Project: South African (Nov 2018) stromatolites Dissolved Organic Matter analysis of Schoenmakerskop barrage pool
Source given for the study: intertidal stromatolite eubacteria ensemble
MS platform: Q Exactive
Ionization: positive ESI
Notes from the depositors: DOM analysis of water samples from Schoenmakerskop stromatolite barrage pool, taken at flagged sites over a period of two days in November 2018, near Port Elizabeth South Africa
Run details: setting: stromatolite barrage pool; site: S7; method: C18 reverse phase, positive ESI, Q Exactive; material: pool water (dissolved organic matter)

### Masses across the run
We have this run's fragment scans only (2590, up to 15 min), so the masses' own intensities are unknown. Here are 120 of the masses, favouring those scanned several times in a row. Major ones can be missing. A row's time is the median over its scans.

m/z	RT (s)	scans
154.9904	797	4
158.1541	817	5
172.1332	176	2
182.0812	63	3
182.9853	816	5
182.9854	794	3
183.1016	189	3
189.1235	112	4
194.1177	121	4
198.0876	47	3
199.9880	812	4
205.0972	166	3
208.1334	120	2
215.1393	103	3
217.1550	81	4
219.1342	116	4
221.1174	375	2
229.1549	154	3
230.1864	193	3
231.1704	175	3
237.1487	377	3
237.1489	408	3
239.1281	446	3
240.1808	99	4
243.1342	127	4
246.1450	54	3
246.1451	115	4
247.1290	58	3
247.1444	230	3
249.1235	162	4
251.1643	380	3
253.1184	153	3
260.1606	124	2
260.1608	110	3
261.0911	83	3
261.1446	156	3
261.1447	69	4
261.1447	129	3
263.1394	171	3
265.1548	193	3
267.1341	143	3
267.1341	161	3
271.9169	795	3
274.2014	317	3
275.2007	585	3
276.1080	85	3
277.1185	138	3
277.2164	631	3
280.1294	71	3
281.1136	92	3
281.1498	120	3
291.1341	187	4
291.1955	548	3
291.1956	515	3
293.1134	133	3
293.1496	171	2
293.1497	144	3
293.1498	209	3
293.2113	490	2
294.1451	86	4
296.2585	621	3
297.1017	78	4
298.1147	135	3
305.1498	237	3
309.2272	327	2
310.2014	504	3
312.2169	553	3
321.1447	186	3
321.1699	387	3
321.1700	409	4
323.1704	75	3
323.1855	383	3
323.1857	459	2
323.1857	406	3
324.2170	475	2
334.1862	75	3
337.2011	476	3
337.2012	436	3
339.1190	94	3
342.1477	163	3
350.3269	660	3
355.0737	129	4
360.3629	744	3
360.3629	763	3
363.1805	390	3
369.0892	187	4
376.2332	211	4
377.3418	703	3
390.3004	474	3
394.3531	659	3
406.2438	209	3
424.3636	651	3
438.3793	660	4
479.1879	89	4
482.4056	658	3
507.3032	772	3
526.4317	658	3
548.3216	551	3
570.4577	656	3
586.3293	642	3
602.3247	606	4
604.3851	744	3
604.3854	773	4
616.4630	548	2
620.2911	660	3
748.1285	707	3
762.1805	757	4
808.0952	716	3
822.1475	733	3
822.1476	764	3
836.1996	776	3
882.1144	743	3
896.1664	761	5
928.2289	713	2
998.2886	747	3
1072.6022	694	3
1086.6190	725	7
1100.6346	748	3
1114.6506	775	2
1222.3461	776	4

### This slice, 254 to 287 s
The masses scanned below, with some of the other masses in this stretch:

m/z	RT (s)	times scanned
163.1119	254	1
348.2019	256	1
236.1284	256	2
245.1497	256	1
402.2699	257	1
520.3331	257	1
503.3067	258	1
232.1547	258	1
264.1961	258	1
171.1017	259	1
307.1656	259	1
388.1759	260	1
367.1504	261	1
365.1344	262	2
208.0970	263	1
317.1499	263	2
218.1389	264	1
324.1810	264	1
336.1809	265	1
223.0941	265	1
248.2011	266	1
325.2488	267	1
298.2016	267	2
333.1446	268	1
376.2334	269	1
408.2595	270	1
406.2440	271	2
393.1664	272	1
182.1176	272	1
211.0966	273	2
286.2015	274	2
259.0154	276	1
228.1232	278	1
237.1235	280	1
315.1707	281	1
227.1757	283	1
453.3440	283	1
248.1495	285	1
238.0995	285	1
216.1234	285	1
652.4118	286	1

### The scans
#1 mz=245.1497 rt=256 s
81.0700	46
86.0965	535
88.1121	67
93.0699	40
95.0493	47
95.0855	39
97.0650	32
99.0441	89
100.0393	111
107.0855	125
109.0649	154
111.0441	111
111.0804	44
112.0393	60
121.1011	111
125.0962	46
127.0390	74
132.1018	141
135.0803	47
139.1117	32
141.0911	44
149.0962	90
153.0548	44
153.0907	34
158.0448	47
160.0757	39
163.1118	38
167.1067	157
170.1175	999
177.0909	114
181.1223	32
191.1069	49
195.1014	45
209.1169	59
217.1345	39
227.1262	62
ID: Likely formula C11H20N2O4 ([M+H]+, ion C11H21N2O4+).
Peak formulas, by exact mass:
81.0700: C6H9+
86.0965: C5H12N+
88.1121: C5H14N+
95.0493: C6H7O+
99.0441: C5H7O2+
100.0393: C4H6NO2+
107.0855: C8H11+
109.0649: C7H9O+
111.0441: C6H7O2+
111.0804: C7H11O+
112.0393: C5H6NO2+
125.0962: C8H13O+
127.0390: C6H7O3+
132.1018: C6H14NO2+
135.0803: C9H11O+
141.0911: C8H13O2+
149.0962: C10H13O+
153.0548: C8H9O3+
158.0448: C6H8NO4+ (C5H13N lost)
167.1067: C10H15O2+ (CH6N2O2 lost)
170.1175: C9H16NO2+ (C2H5NO2 lost)

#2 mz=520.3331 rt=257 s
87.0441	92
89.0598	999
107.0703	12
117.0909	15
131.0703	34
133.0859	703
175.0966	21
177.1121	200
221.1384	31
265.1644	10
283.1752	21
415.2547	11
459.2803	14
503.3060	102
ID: undecaethylene glycol, C22H46O12, [M+NH4]+, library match (level 2). SMILES C(COCCOCCOCCO)OCCOCCOCCOCCOCCOCCOCCO.
Peak formulas, by exact mass:
87.0441: C4H7O2+
89.0598: C4H9O2+
131.0703: C6H11O3+
175.0966: C8H15O4+
177.1121: C8H17O4+
221.1384: C10H21O5+
503.3060: C22H47O12+ (NH3 lost)

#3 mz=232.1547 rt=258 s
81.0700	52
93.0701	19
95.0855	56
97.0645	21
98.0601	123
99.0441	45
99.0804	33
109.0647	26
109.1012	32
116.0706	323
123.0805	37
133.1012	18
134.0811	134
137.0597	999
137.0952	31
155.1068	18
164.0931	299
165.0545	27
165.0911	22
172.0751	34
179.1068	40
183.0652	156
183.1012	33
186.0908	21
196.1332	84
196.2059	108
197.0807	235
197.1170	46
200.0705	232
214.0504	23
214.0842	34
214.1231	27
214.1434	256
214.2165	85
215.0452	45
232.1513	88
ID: The ion is C11H22NO4+.
Peak formulas, by exact mass:
81.0700: C6H9+
95.0855: C7H11+
98.0601: C5H8NO+
99.0441: C5H7O2+
116.0706: C5H10NO2+
134.0811: C5H12NO3+ (C6H10O lost)
137.0597: C8H9O2+
196.1332: C11H18NO2+ (2 H2O lost)
197.1170: C11H17O3+ (H2O + NH3 lost)
214.1434: C11H20NO3+ (H2O lost)

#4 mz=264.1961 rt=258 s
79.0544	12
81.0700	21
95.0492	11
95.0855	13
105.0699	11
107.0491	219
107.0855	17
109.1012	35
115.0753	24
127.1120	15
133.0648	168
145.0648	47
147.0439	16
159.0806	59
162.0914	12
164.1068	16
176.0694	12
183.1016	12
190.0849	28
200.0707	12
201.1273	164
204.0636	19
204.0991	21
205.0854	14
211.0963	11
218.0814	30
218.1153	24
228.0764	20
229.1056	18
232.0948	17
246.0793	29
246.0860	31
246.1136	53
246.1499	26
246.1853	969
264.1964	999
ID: C16H25NO2, [M+H]+: Desvenlafaxine or an isomer (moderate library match). C1(O)(C(CN(C)C)c2ccc(O)cc2)CCCCC1. (Organooxygen compounds).
Peak formulas, by exact mass:
133.0648: C9H9O+
145.0648: C10H9O+
164.1068: C10H14NO+
201.1273: C14H17O+
246.1853: C16H24NO+ (H2O lost)
264.1964: precursor

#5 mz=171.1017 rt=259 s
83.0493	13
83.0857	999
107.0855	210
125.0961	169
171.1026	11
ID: The ion is C9H15O3+.
Peak formulas, by exact mass:
83.0857: C6H11+ (C3H4O3 lost)
107.0855: C8H11+ (CH2O2 + H2O lost)
125.0961: C8H13O+ (CH2O2 lost)
171.1026: precursor

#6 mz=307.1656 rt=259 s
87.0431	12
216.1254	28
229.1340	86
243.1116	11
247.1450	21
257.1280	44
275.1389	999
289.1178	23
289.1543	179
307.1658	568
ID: Likely formula C16H22N2O4 ([M+H]+, ion C16H23N2O4+).
Peak formulas, by exact mass:
229.1340: C14H17N2O+ (C2H6O3 lost)
257.1280: C15H17N2O2+
275.1389: C15H19N2O3+ (CH4O lost)
289.1543: C16H21N2O3+ (H2O lost)
307.1658: precursor

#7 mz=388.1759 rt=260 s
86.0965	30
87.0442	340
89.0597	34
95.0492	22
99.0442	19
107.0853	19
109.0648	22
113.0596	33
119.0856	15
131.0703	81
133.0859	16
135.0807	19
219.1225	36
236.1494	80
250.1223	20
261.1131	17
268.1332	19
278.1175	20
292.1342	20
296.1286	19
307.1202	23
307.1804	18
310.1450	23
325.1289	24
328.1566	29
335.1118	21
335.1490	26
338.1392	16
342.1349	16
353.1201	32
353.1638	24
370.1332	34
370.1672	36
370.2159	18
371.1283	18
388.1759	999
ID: The ion is C21H26NO6+.
Peak formulas, by exact mass:
86.0965: C5H12N+
87.0442: C4H7O2+
95.0492: C6H7O+
99.0442: C5H7O2+
107.0853: C8H11+
109.0648: C7H9O+
113.0596: C6H9O2+
119.0856: C9H11+
131.0703: C6H11O3+
135.0807: C9H11O+
219.1225: C10H19O5+
250.1223: C17H16NO+
268.1332: C17H18NO2+
278.1175: C18H16NO2+
292.1342: C19H18NO2+
296.1286: C18H18NO3+ (C3H8O3 lost)
335.1490: C18H23O6+ (C3H3N lost)
338.1392: C20H20NO4+
388.1759: precursor

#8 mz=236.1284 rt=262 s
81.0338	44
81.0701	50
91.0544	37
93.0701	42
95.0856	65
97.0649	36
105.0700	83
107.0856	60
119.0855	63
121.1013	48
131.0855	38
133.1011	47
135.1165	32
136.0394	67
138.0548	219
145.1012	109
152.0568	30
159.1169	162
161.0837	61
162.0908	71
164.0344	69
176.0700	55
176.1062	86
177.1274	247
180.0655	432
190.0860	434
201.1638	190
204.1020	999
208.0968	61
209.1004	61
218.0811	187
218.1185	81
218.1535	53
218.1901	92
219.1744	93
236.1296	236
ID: Likely formula C13H17NO3 ([M+H]+, ion C13H18NO3+).
Peak formulas, by exact mass:
81.0338: C5H5O+
81.0701: C6H9+
93.0701: C7H9+
95.0856: C7H11+
105.0700: C8H9+
107.0856: C8H11+
119.0855: C9H11+
136.0394: C7H6NO2+
138.0548: C7H8NO2+ (C6H10O lost)
145.1012: C11H13+ (C2H5NO3 lost)
159.1169: C12H15+ (CH3NO3 lost)
162.0908: C10H12NO+ (C3H6O2 lost)
164.0344: C8H6NO3+ (C5H12 lost)
176.0700: C10H10NO2+ (C3H8O lost)
176.1062: C11H14NO+ (C2H4O2 lost)
177.1274: C12H17O+ (CHNO2 lost)
180.0655: C9H10NO3+ (C4H8 lost)
190.0860: C11H12NO2+ (C2H6O lost)
204.1020: C12H14NO2+ (CH4O lost)
208.0968: C11H14NO3+ (C2H4 lost)
236.1296: precursor

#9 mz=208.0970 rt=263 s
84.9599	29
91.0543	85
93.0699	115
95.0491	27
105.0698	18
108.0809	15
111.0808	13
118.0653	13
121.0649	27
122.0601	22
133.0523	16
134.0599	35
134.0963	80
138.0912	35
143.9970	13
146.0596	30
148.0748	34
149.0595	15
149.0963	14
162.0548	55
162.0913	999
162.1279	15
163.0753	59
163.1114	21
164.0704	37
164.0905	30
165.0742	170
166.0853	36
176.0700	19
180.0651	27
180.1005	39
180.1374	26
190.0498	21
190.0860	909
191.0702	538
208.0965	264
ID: Likely formula C11H13NO3 ([M+H]+, ion C11H14NO3+).
Peak formulas, by exact mass:
91.0543: C7H7+
93.0699: C7H9+
134.0963: C9H12N+ (C2H2O3 lost)
162.0548: C9H8NO2+ (C2H6O lost)
162.0913: C10H12NO+ (CH2O2 lost)
163.0753: C10H11O2+ (CH3NO lost)
190.0860: C11H12NO2+ (H2O lost)
191.0702: C11H11O3+ (NH3 lost)
208.0965: precursor

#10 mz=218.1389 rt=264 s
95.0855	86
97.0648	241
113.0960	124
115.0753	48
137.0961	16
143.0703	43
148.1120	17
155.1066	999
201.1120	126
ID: The ion is C10H20NO4+.
Peak formulas, by exact mass:
95.0855: C7H11+
97.0648: C6H9O+
113.0960: C7H13O+
115.0753: C6H11O2+
143.0703: C7H11O3+ (C3H9NO lost)
155.1066: C9H15O2+ (CH5NO2 lost)
201.1120: C10H17O4+ (NH3 lost)

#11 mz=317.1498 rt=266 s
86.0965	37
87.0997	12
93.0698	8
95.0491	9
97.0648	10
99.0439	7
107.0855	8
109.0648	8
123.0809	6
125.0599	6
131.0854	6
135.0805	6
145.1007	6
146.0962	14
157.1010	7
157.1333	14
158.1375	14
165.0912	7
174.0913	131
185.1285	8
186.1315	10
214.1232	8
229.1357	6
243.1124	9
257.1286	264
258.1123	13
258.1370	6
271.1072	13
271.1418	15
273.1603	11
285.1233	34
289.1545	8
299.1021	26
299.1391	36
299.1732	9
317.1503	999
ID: The ion is C17H21N2O4+.
Peak formulas, by exact mass:
86.0965: C5H12N+
146.0962: C10H12N+
174.0913: C11H12NO+
257.1286: C15H17N2O2+ (C2H4O2 lost)
258.1123: C15H16NO3+ (C2H5NO lost)
271.1072: C15H15N2O3+ (C2H6O lost)
273.1603: C16H21N2O2+ (CO2 lost)
285.1233: C16H17N2O3+ (CH4O lost)
299.1391: C17H19N2O3+ (H2O lost)
317.1503: precursor

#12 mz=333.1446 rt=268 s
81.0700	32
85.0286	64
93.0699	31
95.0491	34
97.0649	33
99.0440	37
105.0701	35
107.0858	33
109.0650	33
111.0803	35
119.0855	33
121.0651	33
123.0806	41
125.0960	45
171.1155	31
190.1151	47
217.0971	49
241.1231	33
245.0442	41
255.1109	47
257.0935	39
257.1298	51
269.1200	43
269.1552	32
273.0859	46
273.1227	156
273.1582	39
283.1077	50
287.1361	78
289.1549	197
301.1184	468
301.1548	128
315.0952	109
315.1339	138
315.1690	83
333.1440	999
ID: Tentative composition C17H21N2O5+.
Peak formulas, by exact mass:
81.0700: C6H9+
85.0286: C4H5O2+
93.0699: C7H9+
95.0491: C6H7O+
97.0649: C6H9O+
99.0440: C5H7O2+
105.0701: C8H9+
107.0858: C8H11+
109.0650: C7H9O+
111.0803: C7H11O+
119.0855: C9H11+
121.0651: C8H9O+
125.0960: C8H13O+
217.0971: C12H13N2O2+
241.1231: C16H17O2+ (CH4N2O3 lost)
245.0442: C13H9O5+ (C4H12N2 lost)
255.1109: C12H17NO5+•
273.1227: C15H17N2O3+ (C2H4O2 lost)
283.1077: C16H15N2O3+
289.1549: C16H21N2O3+ (CO2 lost)
301.1184: C16H17N2O4+ (CH4O lost)
315.1339: C17H19N2O4+ (H2O lost)
333.1440: precursor

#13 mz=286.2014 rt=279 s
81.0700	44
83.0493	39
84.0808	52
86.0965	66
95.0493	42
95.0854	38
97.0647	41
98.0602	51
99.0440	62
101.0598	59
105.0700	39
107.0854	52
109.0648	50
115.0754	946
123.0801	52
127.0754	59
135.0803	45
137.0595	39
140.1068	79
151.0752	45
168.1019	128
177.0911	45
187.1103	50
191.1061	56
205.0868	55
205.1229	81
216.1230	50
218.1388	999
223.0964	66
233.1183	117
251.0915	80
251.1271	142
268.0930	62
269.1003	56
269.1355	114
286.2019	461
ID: Tentative composition C15H28NO4+.
Peak formulas, by exact mass:
81.0700: C6H9+
84.0808: C5H10N+
86.0965: C5H12N+
95.0493: C6H7O+
97.0647: C6H9O+
98.0602: C5H8NO+
99.0440: C5H7O2+
101.0598: C5H9O2+
107.0854: C8H11+
109.0648: C7H9O+
115.0754: C6H11O2+
127.0754: C7H11O2+
135.0803: C9H11O+
140.1068: C8H14NO+
151.0752: C9H11O2+
168.1019: C9H14NO2+
191.1061: C12H15O2+
205.1229: C13H17O2+
216.1230: C10H18NO4+ (C5H10 lost)
218.1388: C10H20NO4+ (C5H8 lost)
286.2019: precursor

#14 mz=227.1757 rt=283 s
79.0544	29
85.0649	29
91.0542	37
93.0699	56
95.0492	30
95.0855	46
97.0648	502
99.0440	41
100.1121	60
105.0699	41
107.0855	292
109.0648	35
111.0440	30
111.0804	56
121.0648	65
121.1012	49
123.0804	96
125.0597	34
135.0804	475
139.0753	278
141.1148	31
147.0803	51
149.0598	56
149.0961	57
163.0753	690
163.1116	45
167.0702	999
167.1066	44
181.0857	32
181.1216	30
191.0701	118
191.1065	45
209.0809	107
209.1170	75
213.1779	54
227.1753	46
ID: Tentative composition C12H23N2O2+. The call may need more than this one scan. Some main peaks are unassigned, so the spectrum may be mixed.

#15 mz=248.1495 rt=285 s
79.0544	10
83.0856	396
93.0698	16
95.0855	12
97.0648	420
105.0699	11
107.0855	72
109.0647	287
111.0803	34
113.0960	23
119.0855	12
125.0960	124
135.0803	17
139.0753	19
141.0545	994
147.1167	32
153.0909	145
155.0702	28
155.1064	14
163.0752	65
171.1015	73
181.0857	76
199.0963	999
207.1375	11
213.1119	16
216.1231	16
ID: Likely formula C11H18O5 ([M+NH4]+, ion C11H22NO5+).
Peak formulas, by exact mass:
83.0856: C6H11+
97.0648: C6H9O+
107.0855: C8H11+
109.0647: C7H9O+
125.0960: C8H13O+
153.0909: C9H13O2+
163.0752: C10H11O2+
171.1015: C9H15O3+ (C2H7NO2 lost)
181.0857: C10H13O3+
199.0963: C10H15O4+

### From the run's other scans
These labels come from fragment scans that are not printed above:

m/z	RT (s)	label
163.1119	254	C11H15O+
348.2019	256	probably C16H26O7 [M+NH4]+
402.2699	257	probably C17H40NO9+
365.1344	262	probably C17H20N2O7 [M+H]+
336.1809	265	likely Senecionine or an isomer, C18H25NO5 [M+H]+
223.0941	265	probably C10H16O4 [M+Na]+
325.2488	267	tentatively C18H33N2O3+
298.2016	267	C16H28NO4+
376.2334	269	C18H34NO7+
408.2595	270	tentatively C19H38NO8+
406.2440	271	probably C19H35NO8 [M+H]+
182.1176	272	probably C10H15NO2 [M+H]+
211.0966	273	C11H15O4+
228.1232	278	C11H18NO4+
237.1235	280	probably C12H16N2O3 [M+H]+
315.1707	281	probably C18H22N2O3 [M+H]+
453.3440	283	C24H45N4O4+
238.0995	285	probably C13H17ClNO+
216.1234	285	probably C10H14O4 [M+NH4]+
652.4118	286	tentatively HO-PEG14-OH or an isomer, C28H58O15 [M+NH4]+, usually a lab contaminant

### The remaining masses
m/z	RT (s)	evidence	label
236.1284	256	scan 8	probably C13H17NO3 [M+H]+
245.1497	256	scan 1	probably C11H20N2O4 [M+H]+
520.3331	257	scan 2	putatively undecaethylene glycol, C22H46O12 [M+NH4]+, usually a lab contaminant
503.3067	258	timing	probably [M+H]+ of the molecule that gives 520.3331 (putatively undecaethylene glycol), usually a lab contaminant
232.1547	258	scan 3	C11H22NO4+
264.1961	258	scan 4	tentatively Desvenlafaxine or an isomer, C16H25NO2 [M+H]+
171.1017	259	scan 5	C9H15O3+
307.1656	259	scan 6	probably C16H22N2O4 [M+H]+
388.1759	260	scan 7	C21H26NO6+
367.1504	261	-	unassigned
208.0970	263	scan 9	probably C11H13NO3 [M+H]+
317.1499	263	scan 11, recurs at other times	C17H21N2O4+ (perhaps background, or a peak's tail)
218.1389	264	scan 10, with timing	probably [M+NH4]+ of the molecule that gives 223.0941 (C10H16O4)
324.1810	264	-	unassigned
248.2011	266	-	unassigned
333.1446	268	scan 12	tentatively C17H21N2O5+
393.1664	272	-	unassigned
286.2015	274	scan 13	tentatively C15H28NO4+
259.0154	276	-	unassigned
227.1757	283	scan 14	tentatively C12H23N2O2+ (the spectrum may be mixed)
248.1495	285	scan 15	probably C11H18O5 [M+NH4]+

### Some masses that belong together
- At 257 s, 2 masses probably come from one molecule, putatively undecaethylene glycol (C22H46O12), usually a lab contaminant: 520.3331 [M+NH4]+ and 503.3067 [M+H]+.
- At 265 s, 2 masses probably come from one molecule, C10H16O4: 223.0941 [M+Na]+ and 218.1389 [M+NH4]+.